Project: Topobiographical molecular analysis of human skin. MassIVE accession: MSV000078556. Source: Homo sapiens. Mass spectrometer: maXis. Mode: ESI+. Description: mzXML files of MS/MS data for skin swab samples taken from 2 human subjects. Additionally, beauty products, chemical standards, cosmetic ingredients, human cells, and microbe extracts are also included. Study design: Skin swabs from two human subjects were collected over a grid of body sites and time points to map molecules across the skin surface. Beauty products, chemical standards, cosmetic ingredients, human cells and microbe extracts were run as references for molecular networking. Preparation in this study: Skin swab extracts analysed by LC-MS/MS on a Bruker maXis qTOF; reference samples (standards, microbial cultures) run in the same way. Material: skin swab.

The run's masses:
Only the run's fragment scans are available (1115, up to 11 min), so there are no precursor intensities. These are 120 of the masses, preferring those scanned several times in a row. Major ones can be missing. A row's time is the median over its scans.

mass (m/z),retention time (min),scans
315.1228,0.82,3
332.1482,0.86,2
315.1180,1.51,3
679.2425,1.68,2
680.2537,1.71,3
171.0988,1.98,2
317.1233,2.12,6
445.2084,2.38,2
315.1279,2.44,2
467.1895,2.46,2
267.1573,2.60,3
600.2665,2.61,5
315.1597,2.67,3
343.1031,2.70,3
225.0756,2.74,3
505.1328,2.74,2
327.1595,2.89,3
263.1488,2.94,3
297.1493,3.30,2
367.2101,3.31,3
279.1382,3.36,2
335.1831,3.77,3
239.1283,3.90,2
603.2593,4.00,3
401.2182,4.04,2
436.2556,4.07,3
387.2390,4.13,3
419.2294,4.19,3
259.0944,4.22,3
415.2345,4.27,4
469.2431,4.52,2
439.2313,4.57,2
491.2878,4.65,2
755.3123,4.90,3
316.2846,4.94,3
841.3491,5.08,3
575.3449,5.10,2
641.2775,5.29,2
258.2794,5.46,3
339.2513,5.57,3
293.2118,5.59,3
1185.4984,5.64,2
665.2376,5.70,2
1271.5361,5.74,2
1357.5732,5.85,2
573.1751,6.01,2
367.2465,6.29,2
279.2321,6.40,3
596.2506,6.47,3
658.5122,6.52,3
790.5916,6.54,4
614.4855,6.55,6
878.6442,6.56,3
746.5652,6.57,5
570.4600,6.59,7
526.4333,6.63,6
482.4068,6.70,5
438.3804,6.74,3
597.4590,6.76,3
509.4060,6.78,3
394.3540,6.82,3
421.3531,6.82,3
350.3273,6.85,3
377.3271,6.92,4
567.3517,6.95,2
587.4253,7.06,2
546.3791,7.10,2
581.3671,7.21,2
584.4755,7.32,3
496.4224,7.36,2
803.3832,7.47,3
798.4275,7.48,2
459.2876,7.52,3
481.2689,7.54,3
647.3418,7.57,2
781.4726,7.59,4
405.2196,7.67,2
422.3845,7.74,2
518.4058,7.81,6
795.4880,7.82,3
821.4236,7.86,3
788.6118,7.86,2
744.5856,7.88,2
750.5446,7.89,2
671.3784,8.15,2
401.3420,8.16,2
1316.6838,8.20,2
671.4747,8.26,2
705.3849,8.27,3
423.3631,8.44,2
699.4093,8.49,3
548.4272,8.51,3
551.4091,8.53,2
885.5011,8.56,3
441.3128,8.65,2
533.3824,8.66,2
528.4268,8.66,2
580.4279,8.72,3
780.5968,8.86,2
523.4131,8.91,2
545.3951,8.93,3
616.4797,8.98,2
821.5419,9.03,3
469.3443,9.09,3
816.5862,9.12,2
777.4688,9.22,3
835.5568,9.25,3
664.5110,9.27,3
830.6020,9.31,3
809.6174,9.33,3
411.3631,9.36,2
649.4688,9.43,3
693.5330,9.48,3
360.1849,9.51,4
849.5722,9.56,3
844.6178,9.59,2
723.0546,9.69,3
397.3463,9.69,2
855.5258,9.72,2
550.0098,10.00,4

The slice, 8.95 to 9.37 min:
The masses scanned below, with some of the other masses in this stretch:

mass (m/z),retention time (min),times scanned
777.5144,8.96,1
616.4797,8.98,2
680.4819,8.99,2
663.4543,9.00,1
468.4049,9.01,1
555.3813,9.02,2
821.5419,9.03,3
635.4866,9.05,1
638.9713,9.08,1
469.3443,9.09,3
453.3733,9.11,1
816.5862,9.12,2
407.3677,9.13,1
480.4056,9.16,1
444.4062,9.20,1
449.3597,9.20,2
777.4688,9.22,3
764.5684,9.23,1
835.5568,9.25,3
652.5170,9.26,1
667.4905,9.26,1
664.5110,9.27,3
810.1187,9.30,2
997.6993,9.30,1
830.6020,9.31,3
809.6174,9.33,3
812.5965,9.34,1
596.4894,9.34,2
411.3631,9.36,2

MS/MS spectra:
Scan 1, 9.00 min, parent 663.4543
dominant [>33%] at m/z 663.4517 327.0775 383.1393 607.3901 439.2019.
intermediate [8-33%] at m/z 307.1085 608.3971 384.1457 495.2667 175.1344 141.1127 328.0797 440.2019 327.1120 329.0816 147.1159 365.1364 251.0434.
C42H64O4P+; most likely C42H63O4P as [M+H]+. No structure assigned.
Peak formulas, by exact mass: 147.1159 C11H15+; 251.0434 C12H12O4P+; 383.1393 C22H24O4P+; 439.2019 C26H32O4P+; 495.2667 C30H40O4P+ (loss of C12H24); 607.3901 C38H56O4P+ (loss of C4H8); 663.4517 C42H64O4P+ precursor

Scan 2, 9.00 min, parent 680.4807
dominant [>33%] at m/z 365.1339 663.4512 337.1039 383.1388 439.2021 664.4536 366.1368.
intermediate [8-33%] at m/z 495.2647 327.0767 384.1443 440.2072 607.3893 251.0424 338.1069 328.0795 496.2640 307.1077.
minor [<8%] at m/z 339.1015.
Elutes with scan 1, and together they fit one molecule, C42H63O4P, as [M+H]+ there and [M+NH4]+ here. That would make the ion C42H67NO4P+.
Peak formulas, by exact mass: 251.0424 C12H12O4P+; 383.1388 C22H24O4P+; 439.2021 C26H32O4P+; 495.2647 C30H40O4P+ (loss of C12H27N); 496.2640 C29H39NO4P+ (loss of C13H28); 607.3893 C38H56O4P+ (loss of C4H11N); 663.4512 C42H64O4P+ (loss of NH3)

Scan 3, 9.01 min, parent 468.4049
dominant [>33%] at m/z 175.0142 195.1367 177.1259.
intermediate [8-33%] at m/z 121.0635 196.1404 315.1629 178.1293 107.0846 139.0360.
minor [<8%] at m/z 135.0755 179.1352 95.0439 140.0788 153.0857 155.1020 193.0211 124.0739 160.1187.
Best ion formula, uncertain: C28H54NO4+. Much of the strong signal is not assigned to this ion.

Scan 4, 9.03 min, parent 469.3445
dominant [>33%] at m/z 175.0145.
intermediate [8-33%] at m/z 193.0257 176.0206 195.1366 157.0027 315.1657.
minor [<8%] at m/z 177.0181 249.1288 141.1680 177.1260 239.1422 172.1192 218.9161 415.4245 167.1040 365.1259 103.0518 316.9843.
Best ion formula, uncertain: C27H50O4P+.
Ranked candidates for C27H49O4P [M+H]+: CC(C)CCCCCCCCOP(=O)(OCCCCCCCC(C)C)Oc1ccccc1 (in silico) 11%; not listed 89%
Peak formulas, by exact mass: 157.0027 C6H6O3P+; 175.0145 C6H8O4P+; 177.1260 C12H17O+

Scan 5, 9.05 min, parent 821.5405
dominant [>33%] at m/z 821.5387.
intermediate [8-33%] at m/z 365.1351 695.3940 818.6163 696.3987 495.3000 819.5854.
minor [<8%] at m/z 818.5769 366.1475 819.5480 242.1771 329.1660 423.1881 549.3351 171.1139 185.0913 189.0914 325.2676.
C44H78NaO12+; most likely C44H78O12 as [M+Na]+. No structure assigned. This ion alone may not settle the call.
Peak formulas, by exact mass: 185.0913 C11H14NaO+; 189.0914 C12H13O2+; 325.2676 C18H38NaO3+; 695.3940 C35H60NaO12+ (loss of C9H18); 821.5387 C44H78NaO12+ precursor

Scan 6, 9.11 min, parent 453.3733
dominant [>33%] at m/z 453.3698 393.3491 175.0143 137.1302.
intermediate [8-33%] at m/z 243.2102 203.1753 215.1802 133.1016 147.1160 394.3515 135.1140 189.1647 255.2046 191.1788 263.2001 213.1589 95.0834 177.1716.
Best ion formula, uncertain: C31H49O2+.
Peak formulas, by exact mass: 95.0834 C7H11+; 133.1016 C10H13+; 137.1302 C10H17+; 147.1160 C11H15+; 189.1647 C14H21+; 191.1788 C14H23+; 215.1802 C16H23+; 243.2102 C18H27+; 263.2001 C17H27O2+ (loss of C14H22); 393.3491 C29H45+ (loss of C2H4O2); 453.3698 C31H49O2+ precursor

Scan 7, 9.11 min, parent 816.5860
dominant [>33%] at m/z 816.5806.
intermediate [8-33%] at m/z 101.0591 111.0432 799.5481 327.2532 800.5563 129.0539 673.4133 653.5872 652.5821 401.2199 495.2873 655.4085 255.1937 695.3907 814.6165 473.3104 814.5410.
Best ion formula, uncertain: C44H82NO12+. This scan alone may not settle the call.
Peak formulas, by exact mass: 101.0591 C5H9O2+; 111.0432 C6H7O2+; 129.0539 C6H9O3+; 255.1937 C15H27O3+; 327.2532 C19H35O4+; 401.2199 C31H29+; 473.3104 C25H45O8+; 652.5821 C40H78NO5+ (loss of C4H4O7); 673.4133 C35H61O12+ (loss of C9H21N); 799.5481 C44H79O12+ (loss of NH3); 816.5806 C44H82NO12+ precursor

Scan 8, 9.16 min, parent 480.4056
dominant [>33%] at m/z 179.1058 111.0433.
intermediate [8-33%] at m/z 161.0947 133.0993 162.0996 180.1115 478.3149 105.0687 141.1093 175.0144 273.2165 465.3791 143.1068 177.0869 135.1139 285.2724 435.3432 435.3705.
Best ion formula, uncertain: C29H54NO4+.
Peak formulas, by exact mass: 105.0687 C8H9+; 111.0433 C6H7O2+; 133.0993 C10H13+; 143.1068 C8H15O2+; 161.0947 C11H13O+; 179.1058 C11H15O2+; 435.3432 C27H47O4+ (loss of C2H7N)

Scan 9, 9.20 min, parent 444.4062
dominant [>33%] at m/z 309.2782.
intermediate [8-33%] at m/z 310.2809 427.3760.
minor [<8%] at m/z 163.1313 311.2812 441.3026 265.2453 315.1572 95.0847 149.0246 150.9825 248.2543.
The ion is C26H54NO4+. Much of the strong signal is not assigned to this ion.

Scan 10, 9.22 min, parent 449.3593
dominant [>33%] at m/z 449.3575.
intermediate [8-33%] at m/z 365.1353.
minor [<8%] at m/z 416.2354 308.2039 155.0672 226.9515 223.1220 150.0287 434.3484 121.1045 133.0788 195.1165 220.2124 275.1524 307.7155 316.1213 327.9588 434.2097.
The ion is C26H50NaO4+. This ion alone may not settle the call.

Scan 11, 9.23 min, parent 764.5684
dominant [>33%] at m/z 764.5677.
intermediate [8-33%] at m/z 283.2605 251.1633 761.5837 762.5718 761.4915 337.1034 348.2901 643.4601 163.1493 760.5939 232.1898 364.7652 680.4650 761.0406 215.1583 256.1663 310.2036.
Best ion formula, uncertain: C42H79NNaO9+. This ion alone may not settle the call.

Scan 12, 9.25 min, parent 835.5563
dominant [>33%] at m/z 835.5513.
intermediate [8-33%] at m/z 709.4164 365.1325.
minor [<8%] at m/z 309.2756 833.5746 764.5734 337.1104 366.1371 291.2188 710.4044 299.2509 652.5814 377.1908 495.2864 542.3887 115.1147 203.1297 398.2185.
C45H80NaO12+; most likely C45H80O12 as [M+Na]+. No structure assigned. This ion alone may not settle the call.
Peak formulas, by exact mass: 495.2864 C25H44NaO8+; 709.4164 C36H62NaO12+ (loss of C9H18); 835.5513 C45H80NaO12+ precursor

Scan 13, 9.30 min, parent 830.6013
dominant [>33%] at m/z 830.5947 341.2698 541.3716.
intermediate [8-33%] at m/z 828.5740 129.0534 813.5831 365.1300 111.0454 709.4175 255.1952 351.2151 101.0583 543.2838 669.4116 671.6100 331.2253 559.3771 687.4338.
Elutes with scan 12, and together they fit one molecule, C45H80O12, as [M+Na]+ there and [M+NH4]+ here. That would make the ion C45H84NO12+.
Peak formulas, by exact mass: 101.0583 C5H9O2+; 129.0534 C6H9O3+; 255.1952 C15H27O3+; 331.2253 C21H31O3+; 351.2151 C20H31O5+; 541.3716 C30H53O8+; 559.3771 C30H55O9+; 687.4338 C36H63O12+ (loss of C9H21N); 830.5947 C45H84NO12+ precursor

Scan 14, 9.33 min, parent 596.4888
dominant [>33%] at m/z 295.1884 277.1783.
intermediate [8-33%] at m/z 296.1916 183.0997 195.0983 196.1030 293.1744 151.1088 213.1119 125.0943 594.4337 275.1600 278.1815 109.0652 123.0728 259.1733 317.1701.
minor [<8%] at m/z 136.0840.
C35H66NO6+; most likely C35H62O6 as [M+NH4]+. No structure assigned.
Peak formulas, by exact mass: 109.0652 C7H9O+; 125.0943 C8H13O+; 183.0997 C10H15O3+; 195.0983 C11H15O3+; 213.1119 C11H17O4+; 275.1600 C17H23O3+; 277.1783 C17H25O3+; 293.1744 C17H25O4+; 295.1884 C17H27O4+; 317.1701 C19H25O4+

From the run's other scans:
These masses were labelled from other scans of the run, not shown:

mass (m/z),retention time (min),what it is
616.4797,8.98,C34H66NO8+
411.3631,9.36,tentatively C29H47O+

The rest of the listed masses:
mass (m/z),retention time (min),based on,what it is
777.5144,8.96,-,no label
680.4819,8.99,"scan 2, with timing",probably [M+NH4]+ of the molecule that gives 663.4543 (C42H63O4P)
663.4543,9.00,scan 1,probably C42H63O4P [M+H]+
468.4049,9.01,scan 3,tentatively C28H54NO4+ (the spectrum may be mixed)
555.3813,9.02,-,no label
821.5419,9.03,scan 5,probably C44H78O12 [M+Na]+
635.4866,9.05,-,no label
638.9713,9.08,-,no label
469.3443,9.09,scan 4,tentatively C27H50O4P+
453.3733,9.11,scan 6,tentatively C31H49O2+
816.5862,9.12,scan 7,tentatively C44H82NO12+
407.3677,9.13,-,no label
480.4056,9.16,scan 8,tentatively C29H54NO4+
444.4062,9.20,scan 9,probably C26H54NO4+ (the spectrum may be mixed)
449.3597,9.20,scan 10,probably C26H50NaO4+
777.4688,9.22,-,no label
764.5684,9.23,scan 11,tentatively C42H79NNaO9+
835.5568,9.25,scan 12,probably C45H80O12 [M+Na]+
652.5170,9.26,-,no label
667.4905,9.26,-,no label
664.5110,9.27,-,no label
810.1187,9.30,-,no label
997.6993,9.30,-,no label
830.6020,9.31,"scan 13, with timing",probably [M+NH4]+ of the molecule that gives 835.5568 (C45H80O12)
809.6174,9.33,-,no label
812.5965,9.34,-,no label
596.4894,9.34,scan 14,probably C35H62O6 [M+NH4]+

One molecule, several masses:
- At 9.00 min, 2 masses probably come from one molecule, C42H63O4P: 663.4543 [M+H]+ and 680.4819 [M+NH4]+.
- At 9.25 min, 2 masses probably come from one molecule, C45H80O12: 835.5568 [M+Na]+ and 830.6020 [M+NH4]+.